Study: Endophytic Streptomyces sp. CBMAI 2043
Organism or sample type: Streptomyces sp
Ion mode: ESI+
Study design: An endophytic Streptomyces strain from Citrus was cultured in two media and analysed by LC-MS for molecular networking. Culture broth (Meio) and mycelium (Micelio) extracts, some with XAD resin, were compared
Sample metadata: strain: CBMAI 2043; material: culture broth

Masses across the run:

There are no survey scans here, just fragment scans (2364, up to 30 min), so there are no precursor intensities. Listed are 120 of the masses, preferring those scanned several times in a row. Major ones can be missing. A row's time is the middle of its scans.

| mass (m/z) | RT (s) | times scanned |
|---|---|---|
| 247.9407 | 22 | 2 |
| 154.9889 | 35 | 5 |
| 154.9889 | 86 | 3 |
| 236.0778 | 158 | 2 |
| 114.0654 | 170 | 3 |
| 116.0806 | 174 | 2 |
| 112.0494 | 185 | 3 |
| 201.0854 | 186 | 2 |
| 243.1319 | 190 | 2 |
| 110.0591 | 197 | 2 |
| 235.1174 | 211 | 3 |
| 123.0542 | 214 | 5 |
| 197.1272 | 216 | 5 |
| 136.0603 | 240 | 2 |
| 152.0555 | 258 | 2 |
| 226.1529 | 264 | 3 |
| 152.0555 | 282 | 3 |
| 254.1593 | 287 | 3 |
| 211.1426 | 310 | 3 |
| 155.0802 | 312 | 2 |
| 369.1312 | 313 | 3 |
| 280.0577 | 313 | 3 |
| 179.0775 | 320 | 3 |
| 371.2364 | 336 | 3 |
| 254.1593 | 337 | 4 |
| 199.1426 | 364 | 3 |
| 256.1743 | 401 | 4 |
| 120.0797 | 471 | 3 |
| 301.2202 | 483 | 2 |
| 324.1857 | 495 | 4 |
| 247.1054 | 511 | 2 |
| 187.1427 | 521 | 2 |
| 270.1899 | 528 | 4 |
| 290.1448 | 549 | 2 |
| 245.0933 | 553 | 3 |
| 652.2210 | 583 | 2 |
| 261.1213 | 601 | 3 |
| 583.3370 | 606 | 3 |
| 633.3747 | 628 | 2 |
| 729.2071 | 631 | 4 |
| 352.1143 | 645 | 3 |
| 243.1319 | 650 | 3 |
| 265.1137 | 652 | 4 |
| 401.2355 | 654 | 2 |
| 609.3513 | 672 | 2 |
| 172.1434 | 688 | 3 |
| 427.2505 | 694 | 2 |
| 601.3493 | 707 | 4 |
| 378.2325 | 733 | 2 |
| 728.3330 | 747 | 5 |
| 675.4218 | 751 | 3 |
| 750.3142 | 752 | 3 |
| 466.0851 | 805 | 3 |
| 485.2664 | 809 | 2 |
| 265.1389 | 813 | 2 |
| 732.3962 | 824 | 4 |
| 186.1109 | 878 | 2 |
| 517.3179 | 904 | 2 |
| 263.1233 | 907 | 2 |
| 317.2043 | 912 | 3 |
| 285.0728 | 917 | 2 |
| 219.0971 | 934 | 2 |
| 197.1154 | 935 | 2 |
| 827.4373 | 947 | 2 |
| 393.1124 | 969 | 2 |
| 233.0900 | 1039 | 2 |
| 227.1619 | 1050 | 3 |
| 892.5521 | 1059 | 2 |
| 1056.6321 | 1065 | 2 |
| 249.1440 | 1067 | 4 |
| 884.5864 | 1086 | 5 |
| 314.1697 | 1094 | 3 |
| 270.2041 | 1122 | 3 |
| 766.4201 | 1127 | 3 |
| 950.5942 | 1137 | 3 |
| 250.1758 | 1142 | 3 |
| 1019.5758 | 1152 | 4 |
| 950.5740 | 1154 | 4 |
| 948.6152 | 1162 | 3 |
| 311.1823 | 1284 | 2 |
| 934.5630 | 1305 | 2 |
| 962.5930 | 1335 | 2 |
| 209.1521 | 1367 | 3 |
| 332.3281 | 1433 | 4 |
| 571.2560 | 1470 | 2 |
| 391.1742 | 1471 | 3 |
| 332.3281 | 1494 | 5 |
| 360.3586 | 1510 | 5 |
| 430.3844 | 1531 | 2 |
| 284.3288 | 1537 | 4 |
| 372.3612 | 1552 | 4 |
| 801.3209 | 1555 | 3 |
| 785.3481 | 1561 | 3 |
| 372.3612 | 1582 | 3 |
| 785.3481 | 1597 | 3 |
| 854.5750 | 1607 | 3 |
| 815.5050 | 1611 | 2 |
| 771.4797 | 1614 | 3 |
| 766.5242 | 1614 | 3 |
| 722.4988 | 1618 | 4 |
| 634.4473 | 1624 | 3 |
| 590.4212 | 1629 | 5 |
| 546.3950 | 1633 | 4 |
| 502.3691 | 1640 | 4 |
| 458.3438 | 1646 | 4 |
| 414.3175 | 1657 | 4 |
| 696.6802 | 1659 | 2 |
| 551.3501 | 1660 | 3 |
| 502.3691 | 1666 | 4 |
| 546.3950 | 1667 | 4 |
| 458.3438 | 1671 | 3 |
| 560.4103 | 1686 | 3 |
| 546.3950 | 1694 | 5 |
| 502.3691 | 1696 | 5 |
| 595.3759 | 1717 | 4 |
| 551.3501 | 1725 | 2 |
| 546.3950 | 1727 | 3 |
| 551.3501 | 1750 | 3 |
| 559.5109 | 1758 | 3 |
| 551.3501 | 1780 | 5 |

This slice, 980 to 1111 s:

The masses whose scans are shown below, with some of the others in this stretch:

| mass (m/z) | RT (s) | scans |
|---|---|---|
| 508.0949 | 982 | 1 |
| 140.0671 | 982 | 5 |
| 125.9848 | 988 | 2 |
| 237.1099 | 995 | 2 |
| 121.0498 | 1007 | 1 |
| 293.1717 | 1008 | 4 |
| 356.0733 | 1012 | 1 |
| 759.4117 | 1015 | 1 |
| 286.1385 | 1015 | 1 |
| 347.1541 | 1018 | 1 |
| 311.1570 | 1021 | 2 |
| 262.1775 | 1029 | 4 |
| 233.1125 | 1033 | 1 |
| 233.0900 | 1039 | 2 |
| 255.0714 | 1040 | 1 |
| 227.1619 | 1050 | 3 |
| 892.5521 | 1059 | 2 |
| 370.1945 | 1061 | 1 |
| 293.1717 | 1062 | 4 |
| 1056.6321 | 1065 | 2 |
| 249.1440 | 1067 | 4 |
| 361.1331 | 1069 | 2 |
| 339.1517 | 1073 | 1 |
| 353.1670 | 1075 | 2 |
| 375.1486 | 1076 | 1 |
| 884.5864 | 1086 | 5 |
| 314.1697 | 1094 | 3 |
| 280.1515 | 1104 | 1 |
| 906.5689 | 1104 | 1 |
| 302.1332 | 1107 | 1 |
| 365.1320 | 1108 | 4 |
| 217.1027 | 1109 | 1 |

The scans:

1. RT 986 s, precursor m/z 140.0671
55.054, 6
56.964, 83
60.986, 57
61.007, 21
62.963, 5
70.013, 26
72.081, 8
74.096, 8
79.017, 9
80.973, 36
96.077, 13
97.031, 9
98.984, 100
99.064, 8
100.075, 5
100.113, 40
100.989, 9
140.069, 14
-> Small ions: 72.081 C4H10N+, 55.054 C4H7+.

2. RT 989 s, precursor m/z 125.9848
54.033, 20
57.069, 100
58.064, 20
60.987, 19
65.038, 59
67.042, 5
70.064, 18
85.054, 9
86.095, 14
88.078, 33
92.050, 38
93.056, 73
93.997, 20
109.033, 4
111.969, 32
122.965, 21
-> Unassigned.

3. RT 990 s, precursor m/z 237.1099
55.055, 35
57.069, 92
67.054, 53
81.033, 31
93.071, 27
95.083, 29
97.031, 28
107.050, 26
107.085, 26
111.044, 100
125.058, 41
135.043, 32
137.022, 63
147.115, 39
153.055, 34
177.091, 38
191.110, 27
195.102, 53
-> Composition C13H17O4+; not identified further.

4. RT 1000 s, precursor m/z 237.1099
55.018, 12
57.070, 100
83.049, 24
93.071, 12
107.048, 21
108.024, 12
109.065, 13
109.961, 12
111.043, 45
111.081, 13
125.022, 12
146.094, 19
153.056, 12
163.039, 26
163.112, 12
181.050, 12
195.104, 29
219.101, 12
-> Composition C13H17O4+; not identified further. Confidence 0.99.
Peak formulas, by exact mass: 55.018 C3H3O+; 57.070 C4H9+; 83.049 C5H7O+; 109.065 C7H9O+; 111.081 C7H11O+; 153.056 C8H9O3+; 163.039 C9H7O3+; 163.112 C11H15O+; 181.050 C9H9O4+; 219.101 C13H15O3+

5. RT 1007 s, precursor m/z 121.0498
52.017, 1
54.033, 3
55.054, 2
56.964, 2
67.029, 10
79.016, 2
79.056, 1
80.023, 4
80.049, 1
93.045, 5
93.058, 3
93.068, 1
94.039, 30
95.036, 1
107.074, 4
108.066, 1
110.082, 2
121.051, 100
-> Best ion formula, uncertain: C5H5N4+. The call may need more than this one scan.

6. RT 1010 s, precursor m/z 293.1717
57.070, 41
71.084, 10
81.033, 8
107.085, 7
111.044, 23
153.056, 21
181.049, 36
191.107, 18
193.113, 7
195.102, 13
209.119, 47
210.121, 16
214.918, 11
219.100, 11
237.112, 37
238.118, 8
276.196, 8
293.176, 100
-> Composition C17H25O4+; not identified further. A better scan would help confirm this. Confidence 0.91.
Peak formulas, by exact mass: 57.070 C4H9+; 81.033 C5H5O+; 107.085 C8H11+; 111.044 C6H7O2+; 153.056 C8H9O3+; 181.049 C9H9O4+; 191.107 C12H15O2+; 195.102 C11H15O3+; 237.112 C13H17O4+; 293.176 C17H25O4+ (precursor)

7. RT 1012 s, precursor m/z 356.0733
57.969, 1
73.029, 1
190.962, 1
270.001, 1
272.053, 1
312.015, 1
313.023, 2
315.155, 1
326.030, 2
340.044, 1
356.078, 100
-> Tentatively CCN1c2cc(C(F)(F)F)cc(Cl)c2N(C)C(=O)c2cccnc21 (C16H13ClF3N3O, [M+H]+). A better scan would help confirm this. Confidence 0.51.
Chance of each structure for C16H13ClF3N3O [M+H]+: 0.51 CCN1c2cc(C(F)(F)F)cc(Cl)c2N(C)C(=O)c2cccnc21; 0.49 something else
Peak formulas, by exact mass: 272.053 C12H11ClF2N2O+•; 312.015 C13H6ClF3N3O+; 313.023 C13H7ClF3N3O+•; 326.030 C14H8ClF3N3O+; 356.078 C16H14ClF3N3O+ (precursor)

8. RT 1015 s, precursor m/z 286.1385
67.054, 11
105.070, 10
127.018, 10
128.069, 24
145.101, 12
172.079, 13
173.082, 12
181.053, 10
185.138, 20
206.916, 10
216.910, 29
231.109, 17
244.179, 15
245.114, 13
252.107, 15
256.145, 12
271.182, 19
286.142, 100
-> Small ions: 145.101 C11H13+, 105.070 C8H9+, 67.054 C5H7+.

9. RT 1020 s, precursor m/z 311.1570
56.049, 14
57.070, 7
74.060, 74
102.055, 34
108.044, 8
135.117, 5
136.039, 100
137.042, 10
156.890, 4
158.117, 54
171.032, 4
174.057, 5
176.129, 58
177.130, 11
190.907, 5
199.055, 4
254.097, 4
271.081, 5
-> Likely formula C15H22N2O5 ([M+H]+, ion C15H23N2O5+). Confidence 0.93.
Peak formulas, by exact mass: 56.049 C3H6N+; 57.070 C4H9+; 74.060 C3H8NO+; 102.055 C4H8NO2+; 108.044 C6H6NO+; 135.117 C10H15+; 136.039 C7H6NO2+; 158.117 C8H16NO2+; 176.129 C8H18NO3+

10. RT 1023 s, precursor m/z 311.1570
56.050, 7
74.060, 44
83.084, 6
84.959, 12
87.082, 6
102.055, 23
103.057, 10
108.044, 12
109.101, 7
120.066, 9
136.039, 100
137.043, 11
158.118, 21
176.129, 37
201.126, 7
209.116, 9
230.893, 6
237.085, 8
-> Likely formula C15H22N2O5 ([M+H]+, ion C15H23N2O5+). Confidence 0.92.
Peak formulas, by exact mass: 56.050 C3H6N+; 74.060 C3H8NO+; 102.055 C4H8NO2+; 108.044 C6H6NO+; 109.101 C8H13+; 120.066 C4H10NO3+; 136.039 C7H6NO2+; 158.118 C8H16NO2+; 176.129 C8H18NO3+

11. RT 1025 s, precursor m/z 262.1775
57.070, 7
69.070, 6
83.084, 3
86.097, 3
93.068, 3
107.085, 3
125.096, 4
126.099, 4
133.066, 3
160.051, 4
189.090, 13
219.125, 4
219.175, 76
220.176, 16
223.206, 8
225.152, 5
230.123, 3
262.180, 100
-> Composition C16H24NO2+; not identified further. Confidence 0.92.
Peak formulas, by exact mass: 57.070 C4H9+; 69.070 C5H9+; 107.085 C8H11+; 125.096 C8H13O+; 133.066 C9H9O+; 219.175 C15H23O+; 262.180 C16H24NO2+ (precursor)

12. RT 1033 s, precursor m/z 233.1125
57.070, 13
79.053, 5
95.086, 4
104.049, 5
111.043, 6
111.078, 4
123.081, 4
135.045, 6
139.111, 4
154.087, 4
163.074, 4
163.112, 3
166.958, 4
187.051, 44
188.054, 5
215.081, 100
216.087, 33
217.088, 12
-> Small ions: 57.070 C4H9+.

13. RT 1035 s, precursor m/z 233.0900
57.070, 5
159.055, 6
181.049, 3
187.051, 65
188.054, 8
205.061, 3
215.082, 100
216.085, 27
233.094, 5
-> C12H12N2O3, seen as [M+H]+. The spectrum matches nalidixic acid, CCn1cc(C(=O)O)c(=O)c2ccc(C)nc21 (MSI level 2).
Peak formulas, by exact mass: 159.055 C9H7N2O+; 187.051 C10H7N2O2+; 205.061 C10H9N2O3+; 215.082 C12H11N2O2+; 233.094 C12H13N2O3+ (precursor)

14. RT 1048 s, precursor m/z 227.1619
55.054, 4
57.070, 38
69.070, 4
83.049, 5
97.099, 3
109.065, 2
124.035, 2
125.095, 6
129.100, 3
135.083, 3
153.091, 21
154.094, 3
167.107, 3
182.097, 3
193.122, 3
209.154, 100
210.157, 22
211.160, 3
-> Likely formula C13H22O3 ([M+H]+, ion C13H23O3+). Confidence 0.96.
Peak formulas, by exact mass: 57.070 C4H9+; 69.070 C5H9+; 83.049 C5H7O+; 153.091 C9H13O2+; 209.154 C13H21O2+

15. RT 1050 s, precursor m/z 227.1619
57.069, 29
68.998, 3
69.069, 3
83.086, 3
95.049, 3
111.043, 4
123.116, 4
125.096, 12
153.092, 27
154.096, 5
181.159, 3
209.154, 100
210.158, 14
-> Composition C13H23O3+; not identified further. Confidence 1.00.
Peak formulas, by exact mass: 57.069 C4H9+; 125.096 C8H13O+; 153.092 C9H13O2+; 209.154 C13H21O2+

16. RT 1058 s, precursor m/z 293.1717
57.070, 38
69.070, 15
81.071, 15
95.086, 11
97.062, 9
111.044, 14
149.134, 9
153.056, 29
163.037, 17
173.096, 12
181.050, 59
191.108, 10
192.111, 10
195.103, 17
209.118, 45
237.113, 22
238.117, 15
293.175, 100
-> Formula candidates: C17H25O4+ 0.51. Top candidate: [M+H]+ of C17H24O4. Assuming C17H25O4+: fragments: 237.113 C13H17O4+, 209.118 C12H17O3+, 195.103 C11H15O3+, 191.108 C12H15O2+, 181.050 C9H9O4+, 173.096 C12H13O+, 111.044 C6H7O2+, 95.086 C7H11+, 81.071 C6H9+, 69.070 C5H9+, 57.070 C4H9+. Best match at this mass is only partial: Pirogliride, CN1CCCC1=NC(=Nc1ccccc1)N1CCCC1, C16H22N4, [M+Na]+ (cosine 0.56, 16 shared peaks).

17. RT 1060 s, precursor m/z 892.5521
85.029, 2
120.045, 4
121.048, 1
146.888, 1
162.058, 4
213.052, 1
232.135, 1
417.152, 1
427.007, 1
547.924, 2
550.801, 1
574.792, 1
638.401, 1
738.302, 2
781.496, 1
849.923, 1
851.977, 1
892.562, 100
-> Small ions: 85.029 C4H5O2+.

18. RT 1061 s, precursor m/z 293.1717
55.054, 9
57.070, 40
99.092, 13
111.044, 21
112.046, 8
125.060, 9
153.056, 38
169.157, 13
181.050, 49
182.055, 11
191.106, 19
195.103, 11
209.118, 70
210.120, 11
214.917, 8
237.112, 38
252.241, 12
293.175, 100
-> Neutral losses: C4H8 to 237.112. Formula candidates: C17H25O4+ 0.50. Top candidate: [M+H]+ of C17H24O4. Assuming C17H25O4+: peaks explained: 237.112 C13H17O4+, 209.118 C12H17O3+, 191.106 C12H15O2+, 181.050 C9H9O4+, 125.060 C7H9O2+, 111.044 C6H7O2+, 57.070 C4H9+, 55.054 C4H7+. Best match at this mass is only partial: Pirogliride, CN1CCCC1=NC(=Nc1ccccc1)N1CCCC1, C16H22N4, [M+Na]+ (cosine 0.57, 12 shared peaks).

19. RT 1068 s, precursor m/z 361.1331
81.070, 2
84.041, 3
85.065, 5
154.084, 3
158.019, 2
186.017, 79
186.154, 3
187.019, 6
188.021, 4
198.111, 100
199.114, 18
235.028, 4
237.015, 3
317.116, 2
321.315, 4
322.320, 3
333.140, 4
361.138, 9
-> Best ion formula, uncertain: C16H22N2NaO6+. Another ion of the same compound would help confirm this. Confidence 0.68.
Peak formulas, by exact mass: 85.065 C5H9O+; 186.017 C8H5NNaO3+; 198.111 C8H17NNaO3+; 361.138 C16H22N2NaO6+ (precursor)

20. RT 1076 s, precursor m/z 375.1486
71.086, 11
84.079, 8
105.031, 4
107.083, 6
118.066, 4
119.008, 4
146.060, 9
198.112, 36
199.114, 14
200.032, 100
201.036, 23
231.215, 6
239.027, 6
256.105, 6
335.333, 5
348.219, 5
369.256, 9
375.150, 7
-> Likely formula C17H24N2O6 ([M+Na]+, ion C17H24N2NaO6+). Another ion of the same compound would help confirm this. Confidence 0.75.
Peak formulas, by exact mass: 71.086 C5H11+; 105.031 C5H6NaO+; 118.066 C8H8N+; 146.060 C9H8NO+; 200.032 C9H7NNaO3+; 239.027 C7H8N2NaO6+; 375.150 C17H24N2NaO6+ (precursor)

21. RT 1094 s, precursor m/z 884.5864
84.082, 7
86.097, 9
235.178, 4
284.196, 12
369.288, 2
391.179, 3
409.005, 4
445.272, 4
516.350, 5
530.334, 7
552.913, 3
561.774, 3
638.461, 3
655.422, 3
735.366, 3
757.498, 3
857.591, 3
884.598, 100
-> Small ions: 86.097 C5H12N+, 84.082 C5H10N+. Commonly read as 86.097 (leucine or isoleucine immonium), 84.082 (lysine or pipecolate immonium), though other structures fit.

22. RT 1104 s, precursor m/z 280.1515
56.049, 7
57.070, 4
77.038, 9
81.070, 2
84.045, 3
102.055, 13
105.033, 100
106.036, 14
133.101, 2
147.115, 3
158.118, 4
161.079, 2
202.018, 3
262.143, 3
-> Composition C15H22NO4+; not identified further. Confidence 0.96.
Peak formulas, by exact mass: 56.049 C3H6N+; 57.070 C4H9+; 77.038 C6H5+; 102.055 C4H8NO2+; 105.033 C7H5O+

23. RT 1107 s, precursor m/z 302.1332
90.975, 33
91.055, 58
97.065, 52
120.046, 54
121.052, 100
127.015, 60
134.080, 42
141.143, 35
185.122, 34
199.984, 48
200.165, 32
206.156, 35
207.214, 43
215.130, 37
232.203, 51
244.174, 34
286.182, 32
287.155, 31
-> Composition C15H21NNaO4+; not identified further. Another ion of the same compound would help confirm this. Some main peaks are unassigned, so the spectrum may be mixed.

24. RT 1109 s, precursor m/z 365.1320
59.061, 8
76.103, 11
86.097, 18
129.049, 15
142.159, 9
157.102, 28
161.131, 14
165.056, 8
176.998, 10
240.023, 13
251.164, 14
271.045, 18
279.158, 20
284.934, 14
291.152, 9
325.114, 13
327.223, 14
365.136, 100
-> Small ions: 157.102 C12H13+, 142.159 C9H20N+, 86.097 C5H12N+. Commonly read as 86.097 (leucine or isoleucine immonium), though other structures fit.

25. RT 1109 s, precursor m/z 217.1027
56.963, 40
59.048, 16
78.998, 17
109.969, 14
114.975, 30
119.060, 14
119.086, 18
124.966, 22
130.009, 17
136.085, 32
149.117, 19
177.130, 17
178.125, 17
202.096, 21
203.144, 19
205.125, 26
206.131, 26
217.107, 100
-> No annotation.

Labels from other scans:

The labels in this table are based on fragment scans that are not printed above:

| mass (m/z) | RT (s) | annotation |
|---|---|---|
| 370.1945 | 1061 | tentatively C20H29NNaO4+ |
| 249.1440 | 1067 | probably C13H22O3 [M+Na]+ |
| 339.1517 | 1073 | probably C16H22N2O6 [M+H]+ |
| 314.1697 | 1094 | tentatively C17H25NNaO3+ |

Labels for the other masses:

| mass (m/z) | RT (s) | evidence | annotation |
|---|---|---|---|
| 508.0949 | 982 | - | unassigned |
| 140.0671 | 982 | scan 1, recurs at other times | unassigned (perhaps background, or a peak's tail) |
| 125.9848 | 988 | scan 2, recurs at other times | unassigned (perhaps background, or a peak's tail) |
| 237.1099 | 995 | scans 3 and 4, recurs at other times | probably C13H17O4+ (perhaps background, or a peak's tail) |
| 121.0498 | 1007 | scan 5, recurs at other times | tentatively C5H5N4+ (perhaps background, or a peak's tail) |
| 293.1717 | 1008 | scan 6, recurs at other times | probably C17H25O4+ (perhaps background, or a peak's tail) |
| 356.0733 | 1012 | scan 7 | tentatively CCN1c2cc(C(F)(F)F)cc(Cl)c2N(C)C(=O)c2cccnc21, C16H13ClF3N3O [M+H]+ |
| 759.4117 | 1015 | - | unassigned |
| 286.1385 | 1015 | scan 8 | unassigned |
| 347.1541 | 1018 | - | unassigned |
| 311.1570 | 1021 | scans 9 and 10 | probably C15H22N2O5 [M+H]+ |
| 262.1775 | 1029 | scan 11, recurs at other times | C16H24NO2+ (perhaps background, or a peak's tail) |
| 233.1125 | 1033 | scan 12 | unassigned |
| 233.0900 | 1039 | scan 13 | putatively nalidixic acid, C12H12N2O3 [M+H]+ |
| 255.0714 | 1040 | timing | probably [M+Na]+ of the molecule that gives 233.0900 (putatively nalidixic acid) |
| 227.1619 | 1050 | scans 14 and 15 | probably C13H22O3 [M+H]+ |
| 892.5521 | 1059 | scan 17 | unassigned |
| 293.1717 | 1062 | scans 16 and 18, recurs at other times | unassigned (perhaps background, or a peak's tail) |
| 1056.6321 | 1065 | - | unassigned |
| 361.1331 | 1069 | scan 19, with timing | probably [M+Na]+ of the molecule that gives 339.1517 (C16H22N2O6) |
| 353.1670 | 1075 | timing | probably [M+H]+ of the molecule that gives 375.1486 (C17H24N2O6) |
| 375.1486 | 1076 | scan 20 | probably C17H24N2O6 [M+Na]+ |
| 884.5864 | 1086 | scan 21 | unassigned |
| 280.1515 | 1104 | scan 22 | C15H22NO4+ |
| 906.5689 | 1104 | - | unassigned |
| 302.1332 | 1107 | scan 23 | probably C15H21NNaO4+ (the spectrum may be mixed) |
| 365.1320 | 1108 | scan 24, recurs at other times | unassigned (perhaps background, or a peak's tail) |
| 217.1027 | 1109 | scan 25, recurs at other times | unassigned (perhaps background, or a peak's tail) |

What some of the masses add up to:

- At 1039 s, 2 masses probably come from one molecule, putatively nalidixic acid (C12H12N2O3): 233.0900 [M+H]+ and 255.0714 [M+Na]+.
- At 1073 s, 2 masses probably come from one molecule, C16H22N2O6: 339.1517 [M+H]+ and 361.1331 [M+Na]+.
- At 1076 s, 2 masses probably come from one molecule, C17H24N2O6: 375.1486 [M+Na]+ and 353.1670 [M+H]+.